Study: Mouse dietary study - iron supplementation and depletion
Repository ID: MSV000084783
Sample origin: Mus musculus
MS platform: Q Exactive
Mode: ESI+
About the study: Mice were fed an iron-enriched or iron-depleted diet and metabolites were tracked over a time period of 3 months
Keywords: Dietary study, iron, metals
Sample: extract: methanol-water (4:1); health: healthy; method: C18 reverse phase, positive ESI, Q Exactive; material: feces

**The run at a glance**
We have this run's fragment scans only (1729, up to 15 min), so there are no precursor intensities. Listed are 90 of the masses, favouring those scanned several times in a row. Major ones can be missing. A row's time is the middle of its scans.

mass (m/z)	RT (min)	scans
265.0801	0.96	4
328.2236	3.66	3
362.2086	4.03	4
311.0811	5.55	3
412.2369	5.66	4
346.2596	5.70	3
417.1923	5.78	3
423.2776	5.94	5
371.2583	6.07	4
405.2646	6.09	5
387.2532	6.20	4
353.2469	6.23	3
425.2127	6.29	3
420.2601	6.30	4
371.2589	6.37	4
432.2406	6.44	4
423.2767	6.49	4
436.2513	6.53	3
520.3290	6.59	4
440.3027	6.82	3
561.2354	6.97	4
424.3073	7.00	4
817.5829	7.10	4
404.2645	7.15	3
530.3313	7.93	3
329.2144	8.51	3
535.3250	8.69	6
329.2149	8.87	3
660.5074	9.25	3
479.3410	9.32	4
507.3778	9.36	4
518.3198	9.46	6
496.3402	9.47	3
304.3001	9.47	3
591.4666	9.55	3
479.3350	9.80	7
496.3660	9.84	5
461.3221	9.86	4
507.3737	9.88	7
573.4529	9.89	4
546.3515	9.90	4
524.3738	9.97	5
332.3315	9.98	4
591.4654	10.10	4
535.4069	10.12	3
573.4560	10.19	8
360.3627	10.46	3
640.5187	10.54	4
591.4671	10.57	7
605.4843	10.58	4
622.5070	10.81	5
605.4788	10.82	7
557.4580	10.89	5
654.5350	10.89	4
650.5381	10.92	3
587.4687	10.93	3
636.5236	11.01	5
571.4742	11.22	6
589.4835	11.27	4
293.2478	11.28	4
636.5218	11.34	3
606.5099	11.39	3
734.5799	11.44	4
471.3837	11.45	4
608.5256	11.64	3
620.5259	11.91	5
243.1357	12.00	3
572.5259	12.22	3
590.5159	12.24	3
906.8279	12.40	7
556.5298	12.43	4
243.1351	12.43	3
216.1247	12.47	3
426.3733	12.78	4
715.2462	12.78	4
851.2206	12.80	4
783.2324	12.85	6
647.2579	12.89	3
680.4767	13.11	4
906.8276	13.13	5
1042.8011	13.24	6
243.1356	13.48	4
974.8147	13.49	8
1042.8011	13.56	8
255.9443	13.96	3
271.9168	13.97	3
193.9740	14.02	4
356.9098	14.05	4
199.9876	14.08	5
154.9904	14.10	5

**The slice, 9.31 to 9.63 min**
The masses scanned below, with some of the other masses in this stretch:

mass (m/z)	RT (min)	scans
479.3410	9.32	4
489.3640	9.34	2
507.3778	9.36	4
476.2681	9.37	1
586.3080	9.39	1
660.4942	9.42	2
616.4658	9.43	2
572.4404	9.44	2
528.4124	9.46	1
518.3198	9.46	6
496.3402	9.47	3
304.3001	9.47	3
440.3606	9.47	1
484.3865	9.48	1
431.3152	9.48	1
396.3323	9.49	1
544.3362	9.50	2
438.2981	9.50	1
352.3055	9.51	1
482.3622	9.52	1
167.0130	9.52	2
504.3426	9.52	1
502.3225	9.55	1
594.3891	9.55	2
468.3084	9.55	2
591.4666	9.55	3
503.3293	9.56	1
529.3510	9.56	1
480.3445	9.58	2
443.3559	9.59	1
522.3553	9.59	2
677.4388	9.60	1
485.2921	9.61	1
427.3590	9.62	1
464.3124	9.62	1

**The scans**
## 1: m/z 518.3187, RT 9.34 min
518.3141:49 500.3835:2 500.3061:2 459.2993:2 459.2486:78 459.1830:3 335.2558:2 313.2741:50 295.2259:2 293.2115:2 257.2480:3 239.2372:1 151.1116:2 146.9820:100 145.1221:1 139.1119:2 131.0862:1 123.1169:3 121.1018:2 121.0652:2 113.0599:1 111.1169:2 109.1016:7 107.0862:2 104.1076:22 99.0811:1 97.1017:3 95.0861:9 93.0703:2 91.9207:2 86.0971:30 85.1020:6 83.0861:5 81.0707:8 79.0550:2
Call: Tentatively the lipid LPC 16:0 (C24H50NO7P, [M+Na]+).
Annotated peaks:
- 81.0707 C6H9+
- 83.0861 C6H11+
- 85.1020 C6H13+
- 86.0971 C5H12N+
- 95.0861 C7H11+
- 104.1076 C5H14NO+
- 109.1016 C8H13+
- 146.9820 C2H5NaO4P+
- 313.2741 C19H37O3+
- 459.2486 C21H41NaO7P+ (loss of C3H9N)

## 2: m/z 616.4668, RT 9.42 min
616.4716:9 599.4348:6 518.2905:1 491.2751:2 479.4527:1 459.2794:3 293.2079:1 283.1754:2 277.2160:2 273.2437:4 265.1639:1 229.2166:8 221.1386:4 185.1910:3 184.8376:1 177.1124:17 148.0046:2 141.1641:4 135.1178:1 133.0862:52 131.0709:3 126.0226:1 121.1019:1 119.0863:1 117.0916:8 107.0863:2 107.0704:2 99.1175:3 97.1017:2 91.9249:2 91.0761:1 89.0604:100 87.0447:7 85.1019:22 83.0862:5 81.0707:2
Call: [M+NH4]+ of C30H62O11; a weak lead is CCCCCCCCCCOCCOCCOCCOCCOCCOCCOCCOCCOCCOCCO or something close to it. Class: Organooxygen compounds.
Annotated peaks:
- 83.0862 C6H11+
- 85.1019 C6H13+
- 87.0447 C4H7O2+
- 89.0604 C4H9O2+
- 117.0916 C6H13O2+
- 133.0862 C6H13O3+
- 141.1641 C10H21+
- 177.1124 C8H17O4+
- 229.2166 C14H29O2+
- 273.2437 C16H33O3+
- 616.4716 precursor

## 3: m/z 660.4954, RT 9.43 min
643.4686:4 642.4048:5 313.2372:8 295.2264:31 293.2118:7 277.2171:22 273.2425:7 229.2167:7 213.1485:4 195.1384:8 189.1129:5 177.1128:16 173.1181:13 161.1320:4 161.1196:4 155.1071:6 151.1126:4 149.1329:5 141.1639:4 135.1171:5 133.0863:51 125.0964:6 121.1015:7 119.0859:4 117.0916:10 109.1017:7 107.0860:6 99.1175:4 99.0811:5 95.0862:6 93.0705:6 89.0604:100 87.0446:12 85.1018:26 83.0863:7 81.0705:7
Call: Low-mass fragments fit 173.1181 C9H17O3+, 155.1071 C9H15O2+, 133.0863 C6H13O3+, 125.0964 C8H13O+, 121.1015 C9H13+, 117.0916 C6H13O2+, 109.1017 C8H13+, 107.0860 C8H11+, 99.0811 C6H11O+, 95.0862 C7H11+, 93.0705 C7H9+, 89.0604 C4H9O2+, 87.0446 C4H7O2+, 85.1018 C6H13+, 83.0863 C6H11+, 81.0705 C6H9+. Possible markers: 133.0863 (polyethylene glycol unit), 89.0604 (polyethylene glycol unit).

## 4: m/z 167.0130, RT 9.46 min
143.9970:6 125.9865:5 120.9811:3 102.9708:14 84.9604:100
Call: Likely inorganic or metal-containing ion.

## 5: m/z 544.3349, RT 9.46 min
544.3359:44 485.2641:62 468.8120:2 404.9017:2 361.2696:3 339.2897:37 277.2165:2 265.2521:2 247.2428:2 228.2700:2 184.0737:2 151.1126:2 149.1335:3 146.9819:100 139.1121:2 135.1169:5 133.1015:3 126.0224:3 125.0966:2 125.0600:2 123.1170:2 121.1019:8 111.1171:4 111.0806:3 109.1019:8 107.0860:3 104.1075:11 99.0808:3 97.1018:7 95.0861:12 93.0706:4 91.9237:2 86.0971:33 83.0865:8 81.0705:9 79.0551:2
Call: Tentatively the lipid LPC 18:1 (C26H52NO7P, [M+Na]+).
Annotated peaks:
- 81.0705 C6H9+
- 83.0865 C6H11+
- 86.0971 C5H12N+
- 93.0706 C7H9+
- 95.0861 C7H11+
- 97.1018 C7H13+
- 104.1075 C5H14NO+
- 109.1019 C8H13+
- 121.1019 C9H13+
- 135.1169 C10H15+
- 146.9819 C2H5NaO4P+
- 485.2641 C23H43NaO7P+ (loss of C3H9N)
- 544.3359 precursor

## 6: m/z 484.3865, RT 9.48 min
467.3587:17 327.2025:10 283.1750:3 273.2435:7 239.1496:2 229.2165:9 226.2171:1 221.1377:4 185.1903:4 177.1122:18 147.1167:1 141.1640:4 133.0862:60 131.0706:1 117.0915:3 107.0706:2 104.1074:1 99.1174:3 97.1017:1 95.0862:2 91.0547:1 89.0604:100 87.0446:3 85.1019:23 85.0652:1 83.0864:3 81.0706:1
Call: [M+NH4]+ of C24H50O8; a weak lead is CCCCCCCCCCOCCOCCOCCOCCOCCOCCOCCO or something close to it. Class: Organooxygen compounds.
Annotated peaks:
- 85.1019 C6H13+
- 89.0604 C4H9O2+
- 133.0862 C6H13O3+
- 177.1122 C8H17O4+
- 229.2165 C14H29O2+
- 327.2025 C14H31O8+
- 467.3587 C24H51O8+ (loss of NH3)

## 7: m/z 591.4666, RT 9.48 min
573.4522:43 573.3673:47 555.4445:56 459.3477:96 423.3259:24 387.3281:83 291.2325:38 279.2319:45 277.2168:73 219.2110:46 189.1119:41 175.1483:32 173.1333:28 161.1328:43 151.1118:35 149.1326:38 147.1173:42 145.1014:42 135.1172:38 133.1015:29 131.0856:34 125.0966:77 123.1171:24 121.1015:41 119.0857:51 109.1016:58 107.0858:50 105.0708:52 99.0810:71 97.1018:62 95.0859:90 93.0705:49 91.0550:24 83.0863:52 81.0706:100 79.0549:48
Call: Low-mass fragments fit 173.1333 C13H17+, 161.1328 C12H17+, 149.1326 C11H17+, 147.1173 C11H15+, 145.1014 C11H13+, 135.1172 C10H15+, 133.1015 C10H13+, 131.0856 C10H11+, 125.0966 C8H13O+, 123.1171 C9H15+, 121.1015 C9H13+, 119.0857 C9H11+, 109.1016 C8H13+, 107.0858 C8H11+, 105.0708 C8H9+, 99.0810 C6H11O+, 97.1018 C7H13+, 95.0859 C7H11+, 93.0705 C7H9+, 91.0550 C7H7+, 83.0863 C6H11+, 81.0706 C6H9+, 79.0549 C6H7+. Possible markers: 91.0550 (benzyl or tropylium).

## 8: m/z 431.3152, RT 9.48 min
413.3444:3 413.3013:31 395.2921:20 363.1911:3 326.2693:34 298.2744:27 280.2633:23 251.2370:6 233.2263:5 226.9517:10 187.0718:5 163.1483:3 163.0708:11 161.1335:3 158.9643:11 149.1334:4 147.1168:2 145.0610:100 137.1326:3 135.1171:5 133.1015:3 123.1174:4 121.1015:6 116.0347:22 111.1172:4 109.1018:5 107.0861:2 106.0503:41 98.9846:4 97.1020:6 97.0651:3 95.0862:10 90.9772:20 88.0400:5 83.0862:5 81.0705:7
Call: Low-mass fragments fit 145.0610 C5H9N2O3+, 135.1171 C10H15+, 121.1015 C9H13+, 116.0347 C4H6NO3+, 106.0503 C3H8NO3+, 97.1020 C7H13+, 95.0862 C7H11+, 81.0705 C6H9+.

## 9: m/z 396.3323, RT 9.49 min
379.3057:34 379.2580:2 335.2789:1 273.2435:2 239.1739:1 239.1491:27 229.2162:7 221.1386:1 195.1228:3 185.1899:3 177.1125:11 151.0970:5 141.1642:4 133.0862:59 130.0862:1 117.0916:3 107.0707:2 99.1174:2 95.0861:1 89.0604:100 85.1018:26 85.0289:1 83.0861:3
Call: [M+NH4]+ of C20H42O6; a weak lead is 2-[2-[2-[2-(2-decoxyethoxy)ethoxy]ethoxy]ethoxy]ethanol, CCCCCCCCCCOCCOCCOCCOCCOCCO or something close to it. Class: Organooxygen compounds.
Annotated peaks:
- 85.1018 C6H13+
- 89.0604 C4H9O2+
- 133.0862 C6H13O3+
- 151.0970 C6H15O4+
- 177.1125 C8H17O4+
- 239.1491 C10H23O6+
- 379.3057 C20H43O6+ (loss of NH3)

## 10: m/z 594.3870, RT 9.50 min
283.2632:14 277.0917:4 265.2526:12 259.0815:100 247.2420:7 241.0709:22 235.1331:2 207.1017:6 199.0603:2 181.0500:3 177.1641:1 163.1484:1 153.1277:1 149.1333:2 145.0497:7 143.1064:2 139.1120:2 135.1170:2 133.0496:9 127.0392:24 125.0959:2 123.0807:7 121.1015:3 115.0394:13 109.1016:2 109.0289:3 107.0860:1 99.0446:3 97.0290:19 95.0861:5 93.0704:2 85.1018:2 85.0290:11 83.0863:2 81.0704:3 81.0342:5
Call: Low-mass fragments fit 127.0392 C6H7O3+, 123.0807 C8H11O+, 115.0394 C5H7O3+, 97.0290 C5H5O2+, 85.0290 C4H5O2+, 81.0342 C5H5O+.

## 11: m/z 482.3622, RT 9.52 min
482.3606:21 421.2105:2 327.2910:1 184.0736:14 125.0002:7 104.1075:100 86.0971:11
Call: Likely the lipid LPC O-16:0 (C24H52NO6P, [M+H]+).
Annotated peaks:
- 86.0971 C5H12N+
- 104.1075 C5H14NO+
- 125.0002 C2H6O4P+
- 184.0736 C5H15NO4P+
- 482.3606 precursor

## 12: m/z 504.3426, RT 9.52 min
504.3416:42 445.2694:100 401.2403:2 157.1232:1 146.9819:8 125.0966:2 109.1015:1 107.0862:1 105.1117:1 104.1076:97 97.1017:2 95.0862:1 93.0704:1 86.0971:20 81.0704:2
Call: Comes out with scan 11, and the two masses fit one molecule, C24H52NO6P, as [M+H]+ there and [M+Na]+ here. Tentatively the lipid LPC O-16:0 (C24H52NO6P, [M+Na]+).
Annotated peaks:
- 86.0971 C5H12N+
- 104.1076 C5H14NO+
- 146.9819 C2H5NaO4P+
- 445.2694 C21H43NaO6P+ (loss of C3H9N)
- 504.3416 precursor

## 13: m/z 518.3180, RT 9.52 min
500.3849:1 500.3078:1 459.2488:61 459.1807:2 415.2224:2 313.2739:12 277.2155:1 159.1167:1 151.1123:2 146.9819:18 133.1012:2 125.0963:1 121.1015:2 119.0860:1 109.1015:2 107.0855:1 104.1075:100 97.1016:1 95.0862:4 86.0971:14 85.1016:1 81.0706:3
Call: Low-mass fragments fit 104.1075 C5H14NO+, 86.0971 C5H12N+. Possible markers: 104.1075 (choline).

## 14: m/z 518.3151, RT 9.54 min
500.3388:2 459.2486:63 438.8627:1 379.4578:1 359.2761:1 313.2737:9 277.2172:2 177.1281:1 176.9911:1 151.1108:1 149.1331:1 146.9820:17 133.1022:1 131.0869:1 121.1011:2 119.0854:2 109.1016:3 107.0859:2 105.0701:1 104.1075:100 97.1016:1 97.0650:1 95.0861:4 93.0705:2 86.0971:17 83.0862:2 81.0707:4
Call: Low-mass fragments fit 104.1075 C5H14NO+, 86.0971 C5H12N+. Possible markers: 104.1075 (choline), 86.0971 (leucine or isoleucine immonium).

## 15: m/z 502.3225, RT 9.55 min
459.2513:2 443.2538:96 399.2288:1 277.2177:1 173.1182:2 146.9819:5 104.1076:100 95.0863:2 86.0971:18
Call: Low-mass fragments fit 104.1076 C5H14NO+, 86.0971 C5H12N+. Possible markers: 104.1076 (choline), 86.0971 (leucine or isoleucine immonium).

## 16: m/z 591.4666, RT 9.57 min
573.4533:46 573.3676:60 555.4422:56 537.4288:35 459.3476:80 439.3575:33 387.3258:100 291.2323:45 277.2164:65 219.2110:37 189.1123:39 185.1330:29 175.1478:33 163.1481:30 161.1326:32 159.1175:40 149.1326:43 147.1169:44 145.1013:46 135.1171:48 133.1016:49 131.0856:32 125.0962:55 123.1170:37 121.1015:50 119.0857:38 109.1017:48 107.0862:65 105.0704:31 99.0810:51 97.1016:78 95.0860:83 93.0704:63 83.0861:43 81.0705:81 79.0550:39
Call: Low-mass fragments fit 163.1481 C12H19+, 161.1326 C12H17+, 159.1175 C12H15+, 149.1326 C11H17+, 147.1169 C11H15+, 145.1013 C11H13+, 135.1171 C10H15+, 133.1016 C10H13+, 131.0856 C10H11+, 123.1170 C9H15+, 121.1015 C9H13+, 119.0857 C9H11+, 109.1017 C8H13+, 107.0862 C8H11+, 105.0704 C8H9+, 99.0810 C6H11O+, 97.1016 C7H13+, 95.0860 C7H11+, 93.0704 C7H9+, 83.0861 C6H11+, 81.0705 C6H9+, 79.0550 C6H7+.

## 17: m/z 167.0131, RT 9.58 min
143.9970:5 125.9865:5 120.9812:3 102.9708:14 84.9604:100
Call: Likely inorganic or metal-containing ion.

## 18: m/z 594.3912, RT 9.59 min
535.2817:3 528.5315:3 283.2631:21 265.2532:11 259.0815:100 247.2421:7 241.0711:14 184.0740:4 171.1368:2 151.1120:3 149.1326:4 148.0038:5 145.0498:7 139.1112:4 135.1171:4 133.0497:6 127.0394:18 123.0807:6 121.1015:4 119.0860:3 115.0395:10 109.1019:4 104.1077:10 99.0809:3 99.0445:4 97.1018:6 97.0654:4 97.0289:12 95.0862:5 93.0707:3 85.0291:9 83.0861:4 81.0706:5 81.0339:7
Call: Low-mass fragments fit 127.0394 C6H7O3+, 123.0807 C8H11O+, 115.0395 C5H7O3+, 104.1077 C5H14NO+, 97.1018 C7H13+, 97.0289 C5H5O2+, 85.0291 C4H5O2+, 81.0706 C6H9+, 81.0339 C5H5O+.

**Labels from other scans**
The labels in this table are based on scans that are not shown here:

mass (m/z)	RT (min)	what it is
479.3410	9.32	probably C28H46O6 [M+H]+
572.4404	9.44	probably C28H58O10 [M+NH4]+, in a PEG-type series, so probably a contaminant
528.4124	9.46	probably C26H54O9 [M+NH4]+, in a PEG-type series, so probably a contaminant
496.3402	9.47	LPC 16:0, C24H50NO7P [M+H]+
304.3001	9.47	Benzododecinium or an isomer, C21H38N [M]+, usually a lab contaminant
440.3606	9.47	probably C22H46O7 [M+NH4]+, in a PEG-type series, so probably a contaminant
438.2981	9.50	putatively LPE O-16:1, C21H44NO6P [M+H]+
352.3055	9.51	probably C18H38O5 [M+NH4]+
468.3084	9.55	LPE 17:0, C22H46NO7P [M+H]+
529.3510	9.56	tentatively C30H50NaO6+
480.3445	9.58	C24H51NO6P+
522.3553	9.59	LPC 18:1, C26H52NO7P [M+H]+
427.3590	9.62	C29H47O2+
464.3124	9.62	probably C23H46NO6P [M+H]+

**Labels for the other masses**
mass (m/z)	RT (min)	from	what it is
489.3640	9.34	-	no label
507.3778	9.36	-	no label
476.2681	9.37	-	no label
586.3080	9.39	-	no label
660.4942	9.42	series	probably a PEG-type polymer or detergent, one of a series 44.026 Da apart in neutral mass
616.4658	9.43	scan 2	tentatively CCCCCCCCCCOCCOCCOCCOCCOCCOCCOCCOCCOCCOCCO or an isomer, C30H62O11 [M+NH4]+, usually a lab contaminant
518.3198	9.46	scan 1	tentatively LPC 16:0, C24H50NO7P [M+Na]+
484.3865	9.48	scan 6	tentatively CCCCCCCCCCOCCOCCOCCOCCOCCOCCOCCO or an isomer, C24H50O8 [M+NH4]+, usually a lab contaminant
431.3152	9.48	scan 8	no label
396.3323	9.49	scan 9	tentatively 2-[2-[2-[2-(2-decoxyethoxy)ethoxy]ethoxy]ethoxy]ethanol or an isomer, C20H42O6 [M+NH4]+, usually a lab contaminant
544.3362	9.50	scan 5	tentatively LPC 18:1, C26H52NO7P [M+Na]+
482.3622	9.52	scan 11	likely LPC O-16:0, C24H52NO6P [M+H]+
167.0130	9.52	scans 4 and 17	probably an inorganic or metal-containing ion
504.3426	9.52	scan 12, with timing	probably [M+Na]+ of the molecule that gives 482.3622 (likely LPC O-16:0)
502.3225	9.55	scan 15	no label
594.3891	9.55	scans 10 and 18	no label
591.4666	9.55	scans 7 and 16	no label
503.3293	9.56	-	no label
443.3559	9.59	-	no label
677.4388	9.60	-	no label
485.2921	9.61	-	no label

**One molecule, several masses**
- At 9.52 min, 2 masses probably come from one molecule, likely LPC O-16:0 (C24H52NO6P): 482.3622 [M+H]+ and 504.3426 [M+Na]+.